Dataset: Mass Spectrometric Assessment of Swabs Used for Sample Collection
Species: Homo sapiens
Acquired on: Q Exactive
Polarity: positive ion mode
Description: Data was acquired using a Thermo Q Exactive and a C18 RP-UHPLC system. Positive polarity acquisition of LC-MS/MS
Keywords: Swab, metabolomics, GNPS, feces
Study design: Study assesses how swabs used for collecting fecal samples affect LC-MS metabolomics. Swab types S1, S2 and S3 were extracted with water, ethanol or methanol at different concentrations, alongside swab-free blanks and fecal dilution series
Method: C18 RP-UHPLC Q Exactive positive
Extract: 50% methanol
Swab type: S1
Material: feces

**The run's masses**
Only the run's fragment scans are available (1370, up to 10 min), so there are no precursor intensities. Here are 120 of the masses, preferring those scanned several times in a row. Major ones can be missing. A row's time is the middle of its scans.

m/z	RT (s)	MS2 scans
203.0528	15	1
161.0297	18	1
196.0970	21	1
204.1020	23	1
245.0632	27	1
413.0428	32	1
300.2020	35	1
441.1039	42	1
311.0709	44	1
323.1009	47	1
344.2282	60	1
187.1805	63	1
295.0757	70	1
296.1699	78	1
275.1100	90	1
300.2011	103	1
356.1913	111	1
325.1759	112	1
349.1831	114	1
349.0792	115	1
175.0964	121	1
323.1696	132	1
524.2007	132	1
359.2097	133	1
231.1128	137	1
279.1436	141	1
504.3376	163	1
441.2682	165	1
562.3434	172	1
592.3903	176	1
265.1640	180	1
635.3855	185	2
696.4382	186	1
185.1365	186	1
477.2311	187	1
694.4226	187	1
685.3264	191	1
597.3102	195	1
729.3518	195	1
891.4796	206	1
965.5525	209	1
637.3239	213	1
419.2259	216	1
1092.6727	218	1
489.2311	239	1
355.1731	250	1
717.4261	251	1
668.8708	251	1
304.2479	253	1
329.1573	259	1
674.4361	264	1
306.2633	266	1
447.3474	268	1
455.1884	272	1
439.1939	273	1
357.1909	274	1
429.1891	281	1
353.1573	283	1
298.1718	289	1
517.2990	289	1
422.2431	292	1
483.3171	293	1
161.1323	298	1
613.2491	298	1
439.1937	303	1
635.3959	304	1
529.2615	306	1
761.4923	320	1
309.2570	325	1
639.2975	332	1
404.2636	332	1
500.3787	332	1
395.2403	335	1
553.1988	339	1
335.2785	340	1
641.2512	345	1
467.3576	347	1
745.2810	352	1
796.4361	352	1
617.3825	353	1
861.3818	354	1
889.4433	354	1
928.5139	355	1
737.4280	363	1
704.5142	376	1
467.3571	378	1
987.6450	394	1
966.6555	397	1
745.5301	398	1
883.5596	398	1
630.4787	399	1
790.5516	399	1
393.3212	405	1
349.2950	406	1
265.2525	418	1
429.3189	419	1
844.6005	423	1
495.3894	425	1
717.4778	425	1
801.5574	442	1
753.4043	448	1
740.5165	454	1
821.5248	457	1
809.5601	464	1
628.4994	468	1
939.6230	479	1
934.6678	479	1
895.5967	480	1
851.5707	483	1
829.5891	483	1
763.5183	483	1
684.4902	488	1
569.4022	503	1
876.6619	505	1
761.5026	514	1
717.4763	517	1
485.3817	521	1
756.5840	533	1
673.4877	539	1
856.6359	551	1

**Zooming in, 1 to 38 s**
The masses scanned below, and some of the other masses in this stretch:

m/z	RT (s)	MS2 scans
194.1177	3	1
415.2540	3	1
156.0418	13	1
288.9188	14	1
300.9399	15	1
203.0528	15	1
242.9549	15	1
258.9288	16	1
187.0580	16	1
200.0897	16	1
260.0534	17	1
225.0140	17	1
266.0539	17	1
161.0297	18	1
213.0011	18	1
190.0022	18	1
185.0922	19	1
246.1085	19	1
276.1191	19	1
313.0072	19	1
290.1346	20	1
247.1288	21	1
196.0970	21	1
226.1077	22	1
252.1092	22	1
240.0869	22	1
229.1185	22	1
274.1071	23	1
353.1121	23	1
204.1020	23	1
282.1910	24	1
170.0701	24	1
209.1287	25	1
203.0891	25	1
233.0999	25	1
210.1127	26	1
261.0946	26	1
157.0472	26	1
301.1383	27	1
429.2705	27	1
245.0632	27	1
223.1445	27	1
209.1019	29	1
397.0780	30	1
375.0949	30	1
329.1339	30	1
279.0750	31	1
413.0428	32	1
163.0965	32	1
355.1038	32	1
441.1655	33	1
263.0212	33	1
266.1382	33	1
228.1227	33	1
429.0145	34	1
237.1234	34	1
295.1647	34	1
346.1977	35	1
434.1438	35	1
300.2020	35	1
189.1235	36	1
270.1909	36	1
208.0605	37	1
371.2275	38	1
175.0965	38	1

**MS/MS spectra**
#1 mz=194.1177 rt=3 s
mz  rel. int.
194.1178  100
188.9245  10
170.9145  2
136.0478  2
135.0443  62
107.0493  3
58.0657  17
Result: [M]+ of C11H16NO2; a weak lead is (4-carboxyphenyl)methyl-trimethylazanium, C[N+](C)(C)Cc1ccc(C(=O)O)cc1 or something close to it. Confidence 0.52.
Assigned peaks:
58.0657 C3H8N+ (C8H8O2 lost)
107.0493 C7H7O+ (C4H9NO lost)
135.0443 C8H7O2+ (C3H9N lost)
194.1178 C11H16NO2+ (precursor)
Possible structures for C11H16NO2 [M]+ (probability):
(4-carboxyphenyl)methyl-trimethylazanium, C[N+](C)(C)Cc1ccc(C(=O)O)cc1, p=34%
(3-carboxyphenyl)methyl-trimethylazanium, C[N+](C)(C)Cc1cccc(C(=O)O)c1, p=6%
none of these, p=60%

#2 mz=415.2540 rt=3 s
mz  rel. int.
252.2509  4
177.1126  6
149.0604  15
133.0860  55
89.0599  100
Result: [M+H]+ of C18H38O10, probably Nonaethylene glycol, OCCOCCOCCOCCOCCOCCOCCOCCOCCO. Confidence 0.89.
Assigned peaks:
89.0599 C4H9O2+ from *CCOCCO
149.0604 C9H9O2+
Possible structures for C18H38O10 [M+H]+ (probability):
Nonaethylene glycol, OCCOCCOCCOCCOCCOCCOCCOCCOCCO, p=89%
OCCOCCOCCOCC(COCCO)COCCOCCOCCO, p=4%
none of these, p=7%

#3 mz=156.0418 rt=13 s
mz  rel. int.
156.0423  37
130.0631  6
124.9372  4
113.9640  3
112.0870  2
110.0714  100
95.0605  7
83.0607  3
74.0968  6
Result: No annotation.

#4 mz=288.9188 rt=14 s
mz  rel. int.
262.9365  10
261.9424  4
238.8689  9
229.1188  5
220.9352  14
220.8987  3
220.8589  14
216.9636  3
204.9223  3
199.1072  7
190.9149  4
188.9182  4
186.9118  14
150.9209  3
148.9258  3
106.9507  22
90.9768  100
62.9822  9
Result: Reads as inorganic or metal-containing ion. Confidence 0.80.

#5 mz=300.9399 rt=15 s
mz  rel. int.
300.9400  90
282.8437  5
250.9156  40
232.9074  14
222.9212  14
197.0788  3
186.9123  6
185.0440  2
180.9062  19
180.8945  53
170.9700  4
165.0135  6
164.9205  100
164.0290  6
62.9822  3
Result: Reads as inorganic or metal-containing ion. Confidence 0.80.

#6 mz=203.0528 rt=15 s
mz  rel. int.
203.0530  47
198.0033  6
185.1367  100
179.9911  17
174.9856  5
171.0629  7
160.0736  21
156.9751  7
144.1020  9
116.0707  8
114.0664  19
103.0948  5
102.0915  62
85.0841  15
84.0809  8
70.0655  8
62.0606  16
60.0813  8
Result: Ion formula probably C6H12NaO6+. A better scan would help confirm this.

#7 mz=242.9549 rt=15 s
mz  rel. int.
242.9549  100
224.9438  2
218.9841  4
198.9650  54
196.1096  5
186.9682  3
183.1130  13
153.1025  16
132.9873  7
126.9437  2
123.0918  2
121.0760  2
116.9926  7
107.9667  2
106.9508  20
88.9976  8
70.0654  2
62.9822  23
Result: Reads as inorganic or metal-containing ion. Confidence 0.80.

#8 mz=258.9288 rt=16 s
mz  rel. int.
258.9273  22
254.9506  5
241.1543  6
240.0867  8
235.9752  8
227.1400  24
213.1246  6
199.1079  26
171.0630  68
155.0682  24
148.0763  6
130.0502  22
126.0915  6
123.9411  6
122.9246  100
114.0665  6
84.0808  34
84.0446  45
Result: No confident match or formula.

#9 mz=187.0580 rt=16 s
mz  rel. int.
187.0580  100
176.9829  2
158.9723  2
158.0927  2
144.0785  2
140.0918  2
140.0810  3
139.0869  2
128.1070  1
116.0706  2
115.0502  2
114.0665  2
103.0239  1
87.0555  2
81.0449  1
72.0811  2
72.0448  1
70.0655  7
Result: By mass alone: 115.0502 C4H7N2O2+, 114.0665 C4H8N3O+, 81.0449 C4H5N2+.

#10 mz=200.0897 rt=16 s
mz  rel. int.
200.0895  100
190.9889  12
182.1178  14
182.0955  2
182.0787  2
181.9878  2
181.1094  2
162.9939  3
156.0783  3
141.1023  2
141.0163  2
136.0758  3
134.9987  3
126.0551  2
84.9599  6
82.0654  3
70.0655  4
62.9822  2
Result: Mass differences fit H2O to 182.0787, C3H9N to 141.0163. By mass alone: 126.0551 C6H8NO2+, 70.0655 C4H8N+. Possible markers: 70.0655 (proline immonium).

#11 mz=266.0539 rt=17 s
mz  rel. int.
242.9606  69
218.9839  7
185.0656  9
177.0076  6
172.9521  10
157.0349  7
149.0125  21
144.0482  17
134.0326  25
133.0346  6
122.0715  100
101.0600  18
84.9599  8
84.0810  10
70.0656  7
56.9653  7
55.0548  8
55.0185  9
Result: By mass alone: 122.0715 C6H8N3+, 101.0600 C5H9O2+, 84.0810 C5H10N+, 70.0656 C4H8N+, 55.0548 C4H7+, 55.0185 C3H3O+.

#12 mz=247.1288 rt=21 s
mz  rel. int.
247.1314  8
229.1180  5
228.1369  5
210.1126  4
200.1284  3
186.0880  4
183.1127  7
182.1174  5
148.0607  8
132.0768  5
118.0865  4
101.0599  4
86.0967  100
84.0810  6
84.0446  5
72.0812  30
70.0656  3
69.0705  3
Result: Ion C10H19N2O5+, likely [M+H]+ of C10H18N2O5; structure open. Confidence 0.97.
Assigned peaks:
72.0812 C4H10N+ (C6H9NO5 lost)
84.0446 C4H6NO+ (C6H13NO4 lost)
84.0810 C5H10N+ (C5H9NO5 lost)
86.0967 C5H12N+ (C5H7NO5 lost)
118.0865 C5H12NO2+ (C5H7NO3 lost)
148.0607 C5H10NO4+ (C5H9NO lost)
183.1127 C9H15N2O2+ (CH2O2 + H2O lost)
229.1180 C10H17N2O4+ (H2O lost)
247.1314 C10H19N2O5+ (precursor)
Possible structures for C10H18N2O5 [M+H]+ (probability):
Ile-Asp, CCC(C)C(N)C(=O)NC(CC(=O)O)C(=O)O, p=13%
Leu-Asp, CC(C)CC(N)C(=O)NC(CC(=O)O)C(=O)O, p=11%
Asp-Ile, CCC(C)C(NC(=O)C(N)CC(=O)O)C(=O)O, p=7%
none of these, p=69%

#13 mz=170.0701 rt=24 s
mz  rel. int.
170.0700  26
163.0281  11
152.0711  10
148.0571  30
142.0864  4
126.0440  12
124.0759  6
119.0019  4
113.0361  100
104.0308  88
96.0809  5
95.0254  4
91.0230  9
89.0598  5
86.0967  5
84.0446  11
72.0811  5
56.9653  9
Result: By mass alone: 124.0759 C7H10NO+, 89.0598 C4H9O2+.

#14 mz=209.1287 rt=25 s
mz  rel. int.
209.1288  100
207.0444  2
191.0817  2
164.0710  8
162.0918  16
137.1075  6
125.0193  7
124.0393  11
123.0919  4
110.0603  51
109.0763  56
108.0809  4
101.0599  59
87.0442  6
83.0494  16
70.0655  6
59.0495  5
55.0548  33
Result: Ion formula probably C11H17N2O2+. Confidence 0.84.
Assigned peaks:
55.0548 C4H7+ (C7H10N2O2 lost)
59.0495 C3H7O+ (C8H10N2O lost)
70.0655 C4H8N+ (C7H9NO2 lost)
83.0494 C5H7O+ (C6H10N2O lost)
87.0442 C4H7O2+ (C7H10N2 lost)
101.0599 C5H9O2+ (C6H8N2 lost)
108.0809 C7H10N+ (C4H7NO2 lost)
109.0763 C6H9N2+ (C5H8O2 lost)
110.0603 C6H8NO+ (C5H9NO lost)
123.0919 C7H11N2+ (C4H6O2 lost)
124.0393 C6H6NO2+ (C5H11N lost)
137.1075 C8H13N2+ (C3H4O2 lost)
162.0918 C10H12NO+ (CH5NO lost)
164.0710 C9H10NO2+ (C2H7N lost)
209.1288 C11H17N2O2+ (precursor)

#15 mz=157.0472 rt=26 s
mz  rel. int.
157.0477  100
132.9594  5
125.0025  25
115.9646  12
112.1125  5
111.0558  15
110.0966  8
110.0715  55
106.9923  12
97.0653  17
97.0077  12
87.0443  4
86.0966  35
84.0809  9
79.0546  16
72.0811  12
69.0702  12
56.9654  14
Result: By mass alone: 111.0558 C5H7N2O+, 87.0443 C4H7O2+.

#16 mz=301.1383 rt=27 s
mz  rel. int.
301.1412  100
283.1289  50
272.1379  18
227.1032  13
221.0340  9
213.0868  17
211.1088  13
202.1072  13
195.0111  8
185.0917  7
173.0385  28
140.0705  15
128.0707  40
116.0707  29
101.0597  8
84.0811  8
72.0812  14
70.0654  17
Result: Ranked ion formulas (unconfirmed): C13H21N2O6+, score 0.82. If right, neutral C13H20N2O6, [M+H]+. If C13H21N2O6+: fragments: 283.1289 C13H19N2O5+, 227.1032 C10H15N2O4+, 213.0868 C9H13N2O4+, 211.1088 C10H15N2O3+, 202.1072 C9H16NO4+, 185.0917 C8H13N2O3+, 140.0705 C7H10NO2+, 128.0707 C6H10NO2+, 116.0707 C5H10NO2+, 101.0597 C5H9O2+, 84.0811 C5H10N+, 72.0812 C4H10N+, 70.0654 C4H8N+. Mass differences fit H2O to 283.1289.

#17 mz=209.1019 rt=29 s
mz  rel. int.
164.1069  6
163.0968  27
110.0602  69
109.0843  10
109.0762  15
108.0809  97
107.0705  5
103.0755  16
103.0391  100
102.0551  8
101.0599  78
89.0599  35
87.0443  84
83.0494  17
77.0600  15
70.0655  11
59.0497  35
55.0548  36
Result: Mass differences fit CH2O2 to 163.0968, C5H8O4 to 77.0600. By mass alone: 163.0968 C7H15O4+, 110.0602 C6H8NO+, 109.0762 C6H9N2+, 108.0809 C7H10N+, 103.0755 C5H11O2+, 103.0391 C4H7O3+, 102.0551 C4H8NO2+, 101.0599 C5H9O2+, 89.0599 C4H9O2+, 87.0443 C4H7O2+, 77.0600 C3H9O2+, 70.0655 C4H8N+, 59.0497 C3H7O+, 55.0548 C4H7+. Possible markers: 89.0599 (polyethylene glycol unit).

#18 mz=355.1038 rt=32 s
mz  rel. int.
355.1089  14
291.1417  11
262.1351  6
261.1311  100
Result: Ion C11H24NaO9S+, likely [M+Na]+ of C11H24O9S; structure open. Confidence 0.82.
Assigned peaks:
261.1311 C10H22NaO6+ (CH2O3S lost)
291.1417 C11H24NaO7+ (O2S lost)
Possible structures for C11H24O9S [M+Na]+ (probability):
O=S(O)OCOCCOCCOCCOCCOCCO (in silico), p=14%
none of these, p=86%

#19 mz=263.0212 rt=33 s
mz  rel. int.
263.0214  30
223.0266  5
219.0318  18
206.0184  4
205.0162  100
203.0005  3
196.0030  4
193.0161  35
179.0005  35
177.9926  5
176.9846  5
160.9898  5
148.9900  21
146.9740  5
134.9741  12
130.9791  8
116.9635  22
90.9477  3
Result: Probably not a sample metabolite as such: iron adduct ion, FeC8H15O6+. Confidence 0.93.

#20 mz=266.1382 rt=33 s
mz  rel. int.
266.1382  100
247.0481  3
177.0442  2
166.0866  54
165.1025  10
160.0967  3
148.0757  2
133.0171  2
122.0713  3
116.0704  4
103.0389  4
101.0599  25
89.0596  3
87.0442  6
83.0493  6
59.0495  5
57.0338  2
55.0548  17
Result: Ion formula C14H20NO4+; adduct and structure open. A better scan would help confirm this. Confidence 0.94.
Assigned peaks:
55.0548 C4H7+
59.0495 C3H7O+
83.0493 C5H7O+ (C9H13NO3 lost)
87.0442 C4H7O2+ (C10H13NO2 lost)
101.0599 C5H9O2+ (C9H11NO2 lost)
103.0389 C4H7O3+ (C10H13NO lost)
116.0704 C5H10NO2+ (C9H10O2 lost)
160.0967 C7H14NO3+ (C7H6O lost)
166.0866 C9H12NO2+ (C5H8O2 lost)
266.1382 C14H20NO4+ (precursor)

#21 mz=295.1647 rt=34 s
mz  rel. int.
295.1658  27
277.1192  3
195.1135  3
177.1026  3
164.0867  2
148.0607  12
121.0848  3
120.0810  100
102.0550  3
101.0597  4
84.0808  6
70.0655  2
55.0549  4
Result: Ion C15H23N2O4+, likely [M+H]+ of C15H22N2O4; structure open. Confidence 0.82. Class: Carboxylic acids and derivatives.
Assigned peaks:
84.0808 C5H10N+
120.0810 C8H10N+ (C7H13NO4 lost)
148.0607 C5H10NO4+ (C10H13N lost)
295.1658 C15H23N2O4+ (precursor)

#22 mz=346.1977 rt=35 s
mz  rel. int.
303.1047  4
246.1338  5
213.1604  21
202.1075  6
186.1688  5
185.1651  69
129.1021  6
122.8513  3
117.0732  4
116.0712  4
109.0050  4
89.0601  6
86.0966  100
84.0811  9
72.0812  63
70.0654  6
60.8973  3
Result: [M+H]+ of C15H27N3O6; a weak lead is Leu-Asp-Val, CC(C)CC(N)C(=O)NC(CC(=O)O)C(=O)NC(C(=O)O)C(C)C or something close to it. Confidence 0.51.
Assigned peaks:
70.0654 C4H8N+
72.0812 C4H10N+
84.0811 C5H10N+
86.0966 C5H12N+
89.0601 C4H9O2+
116.0712 C5H10NO2+
129.1021 C6H13N2O+
185.1651 C10H21N2O+ (C5H7NO5 lost)
202.1075 C9H16NO4+ (C6H12N2O2 lost)
213.1604 C11H21N2O2+ (C4H7NO4 lost)
246.1338 C11H20NO5+ (C4H8N2O lost)

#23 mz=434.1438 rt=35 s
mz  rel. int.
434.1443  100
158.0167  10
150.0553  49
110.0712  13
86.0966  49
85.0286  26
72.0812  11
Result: Ranked ion formulas (unconfirmed): C15H25N5O8P+, score 0.45. By mass alone: 110.0712 C5H8N3+, 86.0966 C5H12N+, 85.0286 C4H5O2+, 72.0812 C4H10N+. Possible markers: 110.0712 (histidine immonium), 86.0966 (leucine or isoleucine immonium).

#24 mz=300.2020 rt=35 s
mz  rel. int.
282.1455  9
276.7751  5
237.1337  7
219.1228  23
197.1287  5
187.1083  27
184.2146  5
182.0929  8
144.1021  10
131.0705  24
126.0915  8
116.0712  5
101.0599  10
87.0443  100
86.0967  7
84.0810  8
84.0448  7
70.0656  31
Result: Ion formula probably C12H30NO7+. A better scan would help confirm this. Confidence 0.88.
Assigned peaks:
87.0443 C4H7O2+
101.0599 C5H9O2+
131.0705 C6H11O3+
219.1228 C10H19O5+
237.1337 C10H21O6+

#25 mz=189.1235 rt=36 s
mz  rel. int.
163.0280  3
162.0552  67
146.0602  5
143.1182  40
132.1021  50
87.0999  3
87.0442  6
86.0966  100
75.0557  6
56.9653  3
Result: Ion C8H17N2O3+, likely [M+H]+ of C8H16N2O3; structure open. Confidence 1.00.
Assigned peaks:
75.0557 C2H7N2O+ (C6H10O2 lost)
86.0966 C5H12N+ (C3H5NO3 lost)
87.0442 C4H7O2+ (C4H10N2O lost)
132.1021 C6H14NO2+ (C2H3NO lost)
143.1182 C7H15N2O+ (CH2O2 lost)

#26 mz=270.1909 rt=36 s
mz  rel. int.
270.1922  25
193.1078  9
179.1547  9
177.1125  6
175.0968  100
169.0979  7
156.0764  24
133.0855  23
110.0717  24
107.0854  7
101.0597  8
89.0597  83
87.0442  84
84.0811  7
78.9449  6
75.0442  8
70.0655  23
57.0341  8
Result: Ion formula probably C11H28NO6+. Confidence 0.61.
Assigned peaks:
57.0341 C3H5O+
75.0442 C3H7O2+
87.0442 C4H7O2+
89.0597 C4H9O2+
101.0597 C5H9O2+
107.0854 C8H11+
175.0968 C8H15O4+
193.1078 C8H17O5+
270.1922 C11H28NO6+ (precursor)

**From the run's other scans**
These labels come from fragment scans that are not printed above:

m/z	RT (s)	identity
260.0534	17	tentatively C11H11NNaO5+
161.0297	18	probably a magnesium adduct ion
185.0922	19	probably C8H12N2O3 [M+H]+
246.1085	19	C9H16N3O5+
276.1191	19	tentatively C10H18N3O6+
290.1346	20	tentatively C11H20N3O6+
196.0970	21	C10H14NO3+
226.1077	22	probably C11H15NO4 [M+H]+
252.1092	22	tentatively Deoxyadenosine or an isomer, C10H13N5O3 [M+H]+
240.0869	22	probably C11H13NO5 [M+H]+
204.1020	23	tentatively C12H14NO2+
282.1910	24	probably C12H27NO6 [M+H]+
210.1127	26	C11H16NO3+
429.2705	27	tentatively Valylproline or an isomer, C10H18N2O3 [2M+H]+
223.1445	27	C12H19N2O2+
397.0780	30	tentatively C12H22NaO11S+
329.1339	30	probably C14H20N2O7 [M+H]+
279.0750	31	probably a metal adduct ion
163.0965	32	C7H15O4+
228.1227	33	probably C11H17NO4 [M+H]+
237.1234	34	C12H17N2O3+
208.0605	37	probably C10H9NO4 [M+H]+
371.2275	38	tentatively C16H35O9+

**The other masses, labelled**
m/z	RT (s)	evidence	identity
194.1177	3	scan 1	tentatively (4-carboxyphenyl)methyl-trimethylazanium or an isomer, C11H16NO2 [M]+, usually a lab contaminant
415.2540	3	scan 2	likely Nonaethylene glycol, C18H38O10 [M+H]+, usually a lab contaminant
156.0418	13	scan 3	unlabelled
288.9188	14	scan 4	probably an inorganic or metal-containing ion
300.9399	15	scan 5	probably an inorganic or metal-containing ion
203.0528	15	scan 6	tentatively C6H12NaO6+
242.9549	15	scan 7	probably an inorganic or metal-containing ion
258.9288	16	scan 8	unlabelled
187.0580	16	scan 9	unlabelled
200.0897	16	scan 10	unlabelled
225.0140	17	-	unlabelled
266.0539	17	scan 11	unlabelled
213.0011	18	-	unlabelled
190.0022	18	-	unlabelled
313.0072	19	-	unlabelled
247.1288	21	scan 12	probably C10H18N2O5 [M+H]+
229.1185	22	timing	probably [M+H-H2O]+ of the molecule that gives 247.1288 (C10H18N2O5)
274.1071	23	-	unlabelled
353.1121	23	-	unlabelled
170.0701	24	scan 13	unlabelled
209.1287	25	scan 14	tentatively C11H17N2O2+
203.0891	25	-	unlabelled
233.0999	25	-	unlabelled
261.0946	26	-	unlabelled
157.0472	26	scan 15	unlabelled
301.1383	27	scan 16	unlabelled
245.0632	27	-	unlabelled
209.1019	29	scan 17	unlabelled
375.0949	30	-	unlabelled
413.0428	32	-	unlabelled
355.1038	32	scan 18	probably C11H24O9S [M+Na]+
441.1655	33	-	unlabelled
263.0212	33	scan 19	probably an iron adduct ion
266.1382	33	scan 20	probably C14H20NO4+
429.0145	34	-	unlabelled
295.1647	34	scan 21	probably C15H22N2O4 [M+H]+
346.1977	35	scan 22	tentatively Leu-Asp-Val or an isomer, C15H27N3O6 [M+H]+
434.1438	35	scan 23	unlabelled
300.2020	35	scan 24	tentatively C12H30NO7+
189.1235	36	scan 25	probably C8H16N2O3 [M+H]+
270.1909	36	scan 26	tentatively C11H28NO6+
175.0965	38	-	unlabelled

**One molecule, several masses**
- At 21 s, 2 masses probably come from one molecule, C10H18N2O5: 247.1288 [M+H]+ and 229.1185 [M+H-H2O]+.